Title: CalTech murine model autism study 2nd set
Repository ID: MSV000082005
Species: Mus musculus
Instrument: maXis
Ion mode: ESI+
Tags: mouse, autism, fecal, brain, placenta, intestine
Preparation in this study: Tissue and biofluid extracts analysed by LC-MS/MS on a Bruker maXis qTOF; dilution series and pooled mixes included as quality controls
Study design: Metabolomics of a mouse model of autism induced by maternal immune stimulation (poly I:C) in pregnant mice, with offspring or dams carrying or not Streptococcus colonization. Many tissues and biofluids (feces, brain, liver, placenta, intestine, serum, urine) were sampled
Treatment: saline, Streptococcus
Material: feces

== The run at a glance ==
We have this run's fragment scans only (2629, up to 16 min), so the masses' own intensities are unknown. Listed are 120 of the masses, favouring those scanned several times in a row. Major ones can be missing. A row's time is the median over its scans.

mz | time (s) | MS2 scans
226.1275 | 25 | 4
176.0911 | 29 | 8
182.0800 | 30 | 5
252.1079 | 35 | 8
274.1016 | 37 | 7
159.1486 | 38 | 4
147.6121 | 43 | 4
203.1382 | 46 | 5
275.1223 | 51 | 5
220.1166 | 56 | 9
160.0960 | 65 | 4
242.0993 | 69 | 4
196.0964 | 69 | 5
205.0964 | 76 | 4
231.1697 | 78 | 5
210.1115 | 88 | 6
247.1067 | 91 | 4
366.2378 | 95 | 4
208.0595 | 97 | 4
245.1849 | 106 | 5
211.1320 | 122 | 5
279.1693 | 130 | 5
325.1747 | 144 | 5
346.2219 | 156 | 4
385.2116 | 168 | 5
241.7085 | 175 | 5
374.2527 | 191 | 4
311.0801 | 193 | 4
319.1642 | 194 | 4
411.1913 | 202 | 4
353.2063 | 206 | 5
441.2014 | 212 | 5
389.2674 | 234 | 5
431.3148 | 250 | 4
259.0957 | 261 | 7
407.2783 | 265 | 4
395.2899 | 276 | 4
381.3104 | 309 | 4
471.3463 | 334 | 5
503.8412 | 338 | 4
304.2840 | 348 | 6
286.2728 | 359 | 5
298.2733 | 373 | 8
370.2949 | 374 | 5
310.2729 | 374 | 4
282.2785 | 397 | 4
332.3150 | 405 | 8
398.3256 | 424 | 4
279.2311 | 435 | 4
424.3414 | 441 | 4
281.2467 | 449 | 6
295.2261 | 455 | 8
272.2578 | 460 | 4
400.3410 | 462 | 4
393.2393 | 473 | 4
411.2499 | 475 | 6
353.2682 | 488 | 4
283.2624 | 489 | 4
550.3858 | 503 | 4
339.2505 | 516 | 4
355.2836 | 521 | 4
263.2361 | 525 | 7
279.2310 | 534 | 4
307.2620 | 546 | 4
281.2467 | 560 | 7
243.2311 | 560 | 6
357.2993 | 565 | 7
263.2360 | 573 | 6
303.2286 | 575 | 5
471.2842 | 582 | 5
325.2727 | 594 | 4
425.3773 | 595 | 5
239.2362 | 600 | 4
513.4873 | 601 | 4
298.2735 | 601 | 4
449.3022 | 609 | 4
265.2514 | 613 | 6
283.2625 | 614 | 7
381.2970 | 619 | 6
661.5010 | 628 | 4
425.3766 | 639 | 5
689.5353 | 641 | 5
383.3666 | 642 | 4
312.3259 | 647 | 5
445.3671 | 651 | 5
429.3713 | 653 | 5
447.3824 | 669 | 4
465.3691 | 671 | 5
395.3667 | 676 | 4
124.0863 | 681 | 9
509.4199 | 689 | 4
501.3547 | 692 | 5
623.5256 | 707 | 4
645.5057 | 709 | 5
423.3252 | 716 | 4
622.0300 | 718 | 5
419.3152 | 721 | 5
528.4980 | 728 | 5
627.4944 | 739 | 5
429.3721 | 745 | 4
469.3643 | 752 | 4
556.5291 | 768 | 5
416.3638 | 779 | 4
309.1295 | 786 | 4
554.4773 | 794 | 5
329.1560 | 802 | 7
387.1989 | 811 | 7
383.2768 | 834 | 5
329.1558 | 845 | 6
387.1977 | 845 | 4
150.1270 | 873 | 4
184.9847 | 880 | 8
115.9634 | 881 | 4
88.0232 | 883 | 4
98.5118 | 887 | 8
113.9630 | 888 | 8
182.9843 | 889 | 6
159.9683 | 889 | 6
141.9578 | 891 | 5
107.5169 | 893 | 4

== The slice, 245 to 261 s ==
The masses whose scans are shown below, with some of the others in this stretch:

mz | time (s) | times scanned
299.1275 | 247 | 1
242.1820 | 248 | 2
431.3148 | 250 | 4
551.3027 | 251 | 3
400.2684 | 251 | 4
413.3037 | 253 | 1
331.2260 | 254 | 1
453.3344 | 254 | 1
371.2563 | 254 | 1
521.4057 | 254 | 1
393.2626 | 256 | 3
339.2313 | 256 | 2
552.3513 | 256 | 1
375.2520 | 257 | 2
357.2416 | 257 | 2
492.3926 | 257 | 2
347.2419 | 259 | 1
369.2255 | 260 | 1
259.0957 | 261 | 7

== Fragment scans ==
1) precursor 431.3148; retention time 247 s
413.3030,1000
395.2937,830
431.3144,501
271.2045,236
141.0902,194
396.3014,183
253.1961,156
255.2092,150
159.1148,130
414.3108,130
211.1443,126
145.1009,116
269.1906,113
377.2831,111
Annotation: Composition C27H43O4+; not identified further. (p = 1.00).
Peak assignments:
141.0902 C8H13O2+
145.1009 C11H13+
255.2092 C19H27+
271.2045 C19H27O+
377.2831 C27H37O+
395.2937 C27H39O2+
396.3014 C27H40O2+•
413.3030 C27H41O3+
414.3108 C27H42O3+•
431.3144 C27H43O4+ (precursor)

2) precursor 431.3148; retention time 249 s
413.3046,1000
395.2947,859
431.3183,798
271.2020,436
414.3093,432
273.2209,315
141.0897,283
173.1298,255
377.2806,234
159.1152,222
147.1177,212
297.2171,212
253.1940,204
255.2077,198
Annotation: Mass differences fit H2O to 413.3046, 2 H2O to 395.2947.

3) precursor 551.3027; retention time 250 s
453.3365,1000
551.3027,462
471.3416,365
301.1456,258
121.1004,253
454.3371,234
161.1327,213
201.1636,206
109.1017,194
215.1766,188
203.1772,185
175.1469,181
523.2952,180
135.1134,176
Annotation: Ion formula probably C30H47O7S+. (p = 0.84).
Peak assignments:
109.1017 C8H13+
121.1004 C9H13+
161.1327 C12H17+
175.1469 C13H19+
201.1636 C15H21+
301.1456 C15H25O4S+
453.3365 C30H45O3+
551.3027 C30H47O7S+ (precursor)

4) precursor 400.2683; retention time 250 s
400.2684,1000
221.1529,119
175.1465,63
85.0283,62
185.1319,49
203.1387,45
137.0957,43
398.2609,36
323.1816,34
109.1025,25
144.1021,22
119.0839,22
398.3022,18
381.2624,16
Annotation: [M+H]+ of CAR 14:2;O2, C21H37NO6 (rule-based lipid annotation). Only the carbons, unsaturation and extra oxygens of the chain are known.
Peak assignments:
85.0283 C4H5O2+
137.0957 C9H13O+
144.1021 C7H14NO2+
175.1465 C13H19+
185.1319 C14H17+
221.1529 C14H21O2+
400.2684 C21H38NO6+ (precursor)

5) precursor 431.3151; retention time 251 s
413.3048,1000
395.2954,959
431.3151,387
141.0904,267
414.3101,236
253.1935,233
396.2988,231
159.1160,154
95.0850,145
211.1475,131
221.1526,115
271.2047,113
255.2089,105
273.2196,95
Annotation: Composition C27H43O4+; not identified further. (p = 1.00). Likely class: Steroids and steroid derivatives.
Peak assignments:
95.0850 C7H11+
141.0904 C8H13O2+
159.1160 C12H15+
211.1475 C16H19+
221.1526 C14H21O2+
253.1935 C19H25+
255.2089 C19H27+
271.2047 C19H27O+
273.2196 C19H29O+
413.3048 C27H41O3+
431.3151 C27H43O4+ (precursor)

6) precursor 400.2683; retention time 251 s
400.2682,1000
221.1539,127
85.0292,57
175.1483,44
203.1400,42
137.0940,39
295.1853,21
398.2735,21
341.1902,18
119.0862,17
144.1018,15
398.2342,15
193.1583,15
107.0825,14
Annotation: acylcarnitine; CAR 14:2;O2; C21H37NO6; [M+H]+. The places of the oxygens and of any double bond are not determined.
Peak assignments:
144.1018 C7H14NO2+
175.1483 C13H19+
193.1583 C13H21O+
221.1539 C14H21O2+
400.2682 C21H38NO6+ (precursor)

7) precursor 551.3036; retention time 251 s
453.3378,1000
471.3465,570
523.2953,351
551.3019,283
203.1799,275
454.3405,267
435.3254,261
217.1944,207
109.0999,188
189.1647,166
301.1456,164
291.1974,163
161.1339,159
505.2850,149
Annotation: Ion formula probably C30H47O7S+. This scan alone may not settle the call.

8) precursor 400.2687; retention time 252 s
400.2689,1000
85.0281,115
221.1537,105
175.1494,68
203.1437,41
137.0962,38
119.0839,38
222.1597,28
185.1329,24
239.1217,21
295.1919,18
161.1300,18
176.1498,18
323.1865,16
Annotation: Ion formula probably C21H38NO6+.

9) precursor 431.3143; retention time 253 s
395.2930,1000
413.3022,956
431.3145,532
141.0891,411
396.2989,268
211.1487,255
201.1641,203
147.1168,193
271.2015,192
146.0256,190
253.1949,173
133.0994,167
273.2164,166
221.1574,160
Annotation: Composition C27H43O4+; not identified further.

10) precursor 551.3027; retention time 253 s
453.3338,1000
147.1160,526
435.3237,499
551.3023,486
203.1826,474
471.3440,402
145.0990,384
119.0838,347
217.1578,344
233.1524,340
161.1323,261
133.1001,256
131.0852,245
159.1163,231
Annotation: Likely formula C30H46O7S ([M+H]+, ion C30H47O7S+). (p = 0.81).
Peak assignments:
131.0852 C10H11+
133.1001 C10H13+
147.1160 C11H15+
159.1163 C12H15+
161.1323 C12H17+
203.1826 C12H27S+
217.1578 C15H21O+
233.1524 C15H21O2+
453.3338 C30H45O3+
471.3440 C30H47O4+
551.3023 C30H47O7S+ (precursor)

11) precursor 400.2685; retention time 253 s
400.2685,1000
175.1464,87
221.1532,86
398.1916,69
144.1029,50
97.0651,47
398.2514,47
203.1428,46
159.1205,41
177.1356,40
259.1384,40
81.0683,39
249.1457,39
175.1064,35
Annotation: Ion formula probably C21H38NO6+.

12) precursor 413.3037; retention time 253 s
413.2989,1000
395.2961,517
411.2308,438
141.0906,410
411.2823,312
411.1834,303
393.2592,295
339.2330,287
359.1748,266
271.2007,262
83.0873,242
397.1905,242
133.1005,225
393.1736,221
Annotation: Small ions: 141.0906 C8H13O2+, 133.1005 C10H13+.

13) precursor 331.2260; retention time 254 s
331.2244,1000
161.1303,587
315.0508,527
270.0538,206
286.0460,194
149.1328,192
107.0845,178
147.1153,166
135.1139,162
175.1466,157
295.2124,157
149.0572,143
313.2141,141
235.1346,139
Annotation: Composition C21H31O3+; not identified further.

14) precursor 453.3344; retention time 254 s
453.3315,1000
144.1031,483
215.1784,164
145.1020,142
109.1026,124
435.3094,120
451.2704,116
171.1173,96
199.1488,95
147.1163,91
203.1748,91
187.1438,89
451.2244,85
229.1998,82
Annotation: Small ions: 147.1163 C11H15+.

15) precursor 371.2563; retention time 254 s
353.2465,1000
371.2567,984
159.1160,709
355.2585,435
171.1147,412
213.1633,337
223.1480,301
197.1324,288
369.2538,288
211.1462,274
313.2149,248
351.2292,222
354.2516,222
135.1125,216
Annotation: Mass differences fit H2O to 353.2465. Small ions: 159.1160 C12H15+, 135.1125 C5H15N2O2+.

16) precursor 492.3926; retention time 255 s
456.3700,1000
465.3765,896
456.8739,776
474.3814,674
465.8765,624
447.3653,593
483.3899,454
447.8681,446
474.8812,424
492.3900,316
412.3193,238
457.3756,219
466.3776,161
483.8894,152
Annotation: Mass differences fit H2O to 474.3814, 2 H2O to 456.3700.

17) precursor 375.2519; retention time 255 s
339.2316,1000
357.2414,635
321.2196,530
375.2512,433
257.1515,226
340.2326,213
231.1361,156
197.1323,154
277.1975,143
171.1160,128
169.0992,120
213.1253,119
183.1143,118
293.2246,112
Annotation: Composition C23H35O4+; not identified further. (p = 1.00).
Ranked candidates:
CC(CC(=O)O)C1CCC2C3C(=O)CC4CC(O)CCC4(C)C3CC(O)C12C as [M+H-H2O]+: 40%
CC12CCC(O)CC1CCC1C2CC(O)C2(C)C(C3=CC(=O)OC3)CCC12 as [M+H]+: 7%
Digitoxigenin, CC12CCC(O)CC1CCC1C2CCC2(C)C(C3=CC(=O)OC3)CCC12O as [M+H]+: 4%
CC12CCC(O)CC1CC(=O)C1C2CC(O)C2(C)C(CCCC(=O)O)CCC12 as [M+H-H2O]+: 3%
other: 46%
Peak assignments:
171.1160 C13H15+
197.1323 C15H17+
231.1361 C15H19O2+
257.1515 C17H21O2+
293.2246 C22H29+
321.2196 C23H29O+
339.2316 C23H31O2+
357.2414 C23H33O3+
375.2512 C23H35O4+ (precursor)

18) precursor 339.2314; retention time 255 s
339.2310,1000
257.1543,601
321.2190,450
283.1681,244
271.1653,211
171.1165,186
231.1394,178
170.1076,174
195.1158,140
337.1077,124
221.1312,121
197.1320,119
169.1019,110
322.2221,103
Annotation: Ion formula probably C23H31O2+.

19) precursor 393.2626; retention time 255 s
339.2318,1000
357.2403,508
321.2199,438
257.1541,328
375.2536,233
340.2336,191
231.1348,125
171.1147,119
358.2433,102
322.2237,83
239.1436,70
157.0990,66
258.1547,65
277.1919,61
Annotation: Composition C23H37O5+; not identified further. This scan alone may not settle the call. (p = 0.96).
Ranked candidates for C23H36O5 [M+H]+:
20,22-dihydrodigoxigenin, CC12CCC(O)CC1CCC1C2CC(O)C2(C)C(C3COC(=O)C3)CCC12O: 9%
CC(CCC(=O)O)C1CCC2C3CCC4CC(O)CCC4(C)C3C(=O)C(O)C12: 3%
other: 88%
Peak assignments:
321.2199 C23H29O+
339.2318 C23H31O2+
357.2403 C23H33O3+

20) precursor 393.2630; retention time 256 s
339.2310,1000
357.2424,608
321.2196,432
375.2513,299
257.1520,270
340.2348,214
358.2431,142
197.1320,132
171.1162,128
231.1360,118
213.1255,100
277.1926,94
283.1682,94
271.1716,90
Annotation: [M+H]+ of C23H36O5; a weak lead is CC(CC(=O)O)C1CCC2C3C(=O)CC4CC(O)CCC4(C)C3CC(O)C12C or something close to it. (p = 0.51). Likely class: Steroids and steroid derivatives.
Ranked candidates for C23H36O5 [M+H]+:
CC(CC(=O)O)C1CCC2C3C(=O)CC4CC(O)CCC4(C)C3CC(O)C12C: 40%
20,22-dihydrodigoxigenin, CC12CCC(O)CC1CCC1C2CC(O)C2(C)C(C3COC(=O)C3)CCC12O: 6%
other: 54%
Peak assignments:
171.1162 C13H15+
197.1320 C15H17+
213.1255 C15H17O+
231.1360 C15H19O2+
321.2196 C23H29O+
339.2310 C23H31O2+
357.2424 C23H33O3+
375.2513 C23H35O4+

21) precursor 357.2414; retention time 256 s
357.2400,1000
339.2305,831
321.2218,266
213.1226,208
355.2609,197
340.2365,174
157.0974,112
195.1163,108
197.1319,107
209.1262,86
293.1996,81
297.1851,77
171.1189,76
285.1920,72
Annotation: Appears at about the same time as scan 20, and the two masses fit one molecule, C23H36O5, as [M+H]+ there and [M+H-2H2O]+ here. That would make the ion C23H33O3+.
Ranked candidates:
beta-Anhydroepidigitoxigenin, CC12CCC3C(CCC4CC(O)CCC43C)C1=CCC2C1=CC(=O)OC1 as [M+H]+: 4%
Digitoxigenin, CC12CCC(O)CC1CCC1C2CCC2(C)C(C3=CC(=O)OC3)CCC12O as [M+H-H2O]+: 3%
CC12CCC3C(CC(O)C4CC(=CCCC(=O)O)CCC43C)C1CCC2=O as [M+H-H2O]+: 3%
other: 90%
Peak assignments:
195.1163 C15H15+
197.1319 C15H17+
297.1851 C20H25O2+
339.2305 C23H31O2+
357.2400 C23H33O3+ (precursor)

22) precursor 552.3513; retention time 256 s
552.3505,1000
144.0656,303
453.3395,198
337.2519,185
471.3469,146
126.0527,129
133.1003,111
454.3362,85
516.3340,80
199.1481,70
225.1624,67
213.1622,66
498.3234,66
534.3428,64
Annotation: Ion formula probably C30H50NO8+.

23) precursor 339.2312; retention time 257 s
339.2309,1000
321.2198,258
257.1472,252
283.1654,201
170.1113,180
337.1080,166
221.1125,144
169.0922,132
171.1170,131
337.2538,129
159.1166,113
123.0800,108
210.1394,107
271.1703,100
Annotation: Ion formula probably C23H31O2+.

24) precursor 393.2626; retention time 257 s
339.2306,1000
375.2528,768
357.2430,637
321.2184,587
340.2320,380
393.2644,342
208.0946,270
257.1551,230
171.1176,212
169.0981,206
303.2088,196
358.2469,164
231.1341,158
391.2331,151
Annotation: Composition C23H37O5+; not identified further. This scan alone may not settle the call.

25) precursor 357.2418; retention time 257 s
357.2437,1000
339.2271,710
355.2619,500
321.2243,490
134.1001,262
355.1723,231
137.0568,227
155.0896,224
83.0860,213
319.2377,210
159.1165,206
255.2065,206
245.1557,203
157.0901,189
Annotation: Elutes with scan 20, and together they fit one molecule, C23H36O5, as [M+H]+ there and [M+H-2H2O]+ here. Without that clue: Small ions: 159.1165 C12H15+, 83.0860 C6H11+.

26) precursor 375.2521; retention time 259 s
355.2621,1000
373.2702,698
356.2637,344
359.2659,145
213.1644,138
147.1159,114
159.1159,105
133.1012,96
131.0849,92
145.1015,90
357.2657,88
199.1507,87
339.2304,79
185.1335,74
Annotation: Appears at about the same time as scan 20, and the two masses fit one molecule, C23H36O5, as [M+H]+ there and [M+H-H2O]+ here. The ion is then C23H35O4+.

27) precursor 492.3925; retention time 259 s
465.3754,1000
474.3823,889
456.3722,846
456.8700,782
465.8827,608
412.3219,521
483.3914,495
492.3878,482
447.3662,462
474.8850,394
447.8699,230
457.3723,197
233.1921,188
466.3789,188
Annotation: Mass differences fit H2O to 474.3823, 2 H2O to 456.3722.

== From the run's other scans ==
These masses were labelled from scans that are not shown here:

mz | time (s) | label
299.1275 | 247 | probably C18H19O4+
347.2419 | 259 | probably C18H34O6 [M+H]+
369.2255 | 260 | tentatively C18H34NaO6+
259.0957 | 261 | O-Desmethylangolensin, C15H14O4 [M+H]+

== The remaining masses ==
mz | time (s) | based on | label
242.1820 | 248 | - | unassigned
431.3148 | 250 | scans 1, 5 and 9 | C27H43O4+
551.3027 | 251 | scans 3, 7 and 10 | probably C30H46O7S [M+H]+
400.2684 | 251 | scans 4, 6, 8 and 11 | CAR 14:2;O2, C21H37NO6 [M+H]+
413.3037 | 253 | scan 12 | unassigned
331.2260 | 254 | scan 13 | probably C21H31O3+
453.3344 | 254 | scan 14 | unassigned
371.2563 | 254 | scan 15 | unassigned
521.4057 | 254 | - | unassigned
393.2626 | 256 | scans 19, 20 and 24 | tentatively CC(CC(=O)O)C1CCC2C3C(=O)CC4CC(O)CCC4(C)C3CC(O)C12C or an isomer, C23H36O5 [M+H]+
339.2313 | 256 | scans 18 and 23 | tentatively C23H31O2+
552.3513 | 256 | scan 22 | tentatively C30H50NO8+
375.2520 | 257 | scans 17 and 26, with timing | probably [M+H-H2O]+ of the molecule that gives 393.2626 (C23H36O5)
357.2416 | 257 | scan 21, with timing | probably [M+H-2H2O]+ of the molecule that gives 393.2626 (C23H36O5)
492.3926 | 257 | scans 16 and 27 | unassigned

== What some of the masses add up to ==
- At 256 s, 3 masses probably come from one molecule, tentatively CC(CC(=O)O)C1CCC2C3C(=O)CC4CC(O)CCC4(C)C3CC(O)C12C or an isomer (C23H36O5): 393.2626 [M+H]+, 375.2520 [M+H-H2O]+ and 357.2416 [M+H-2H2O]+.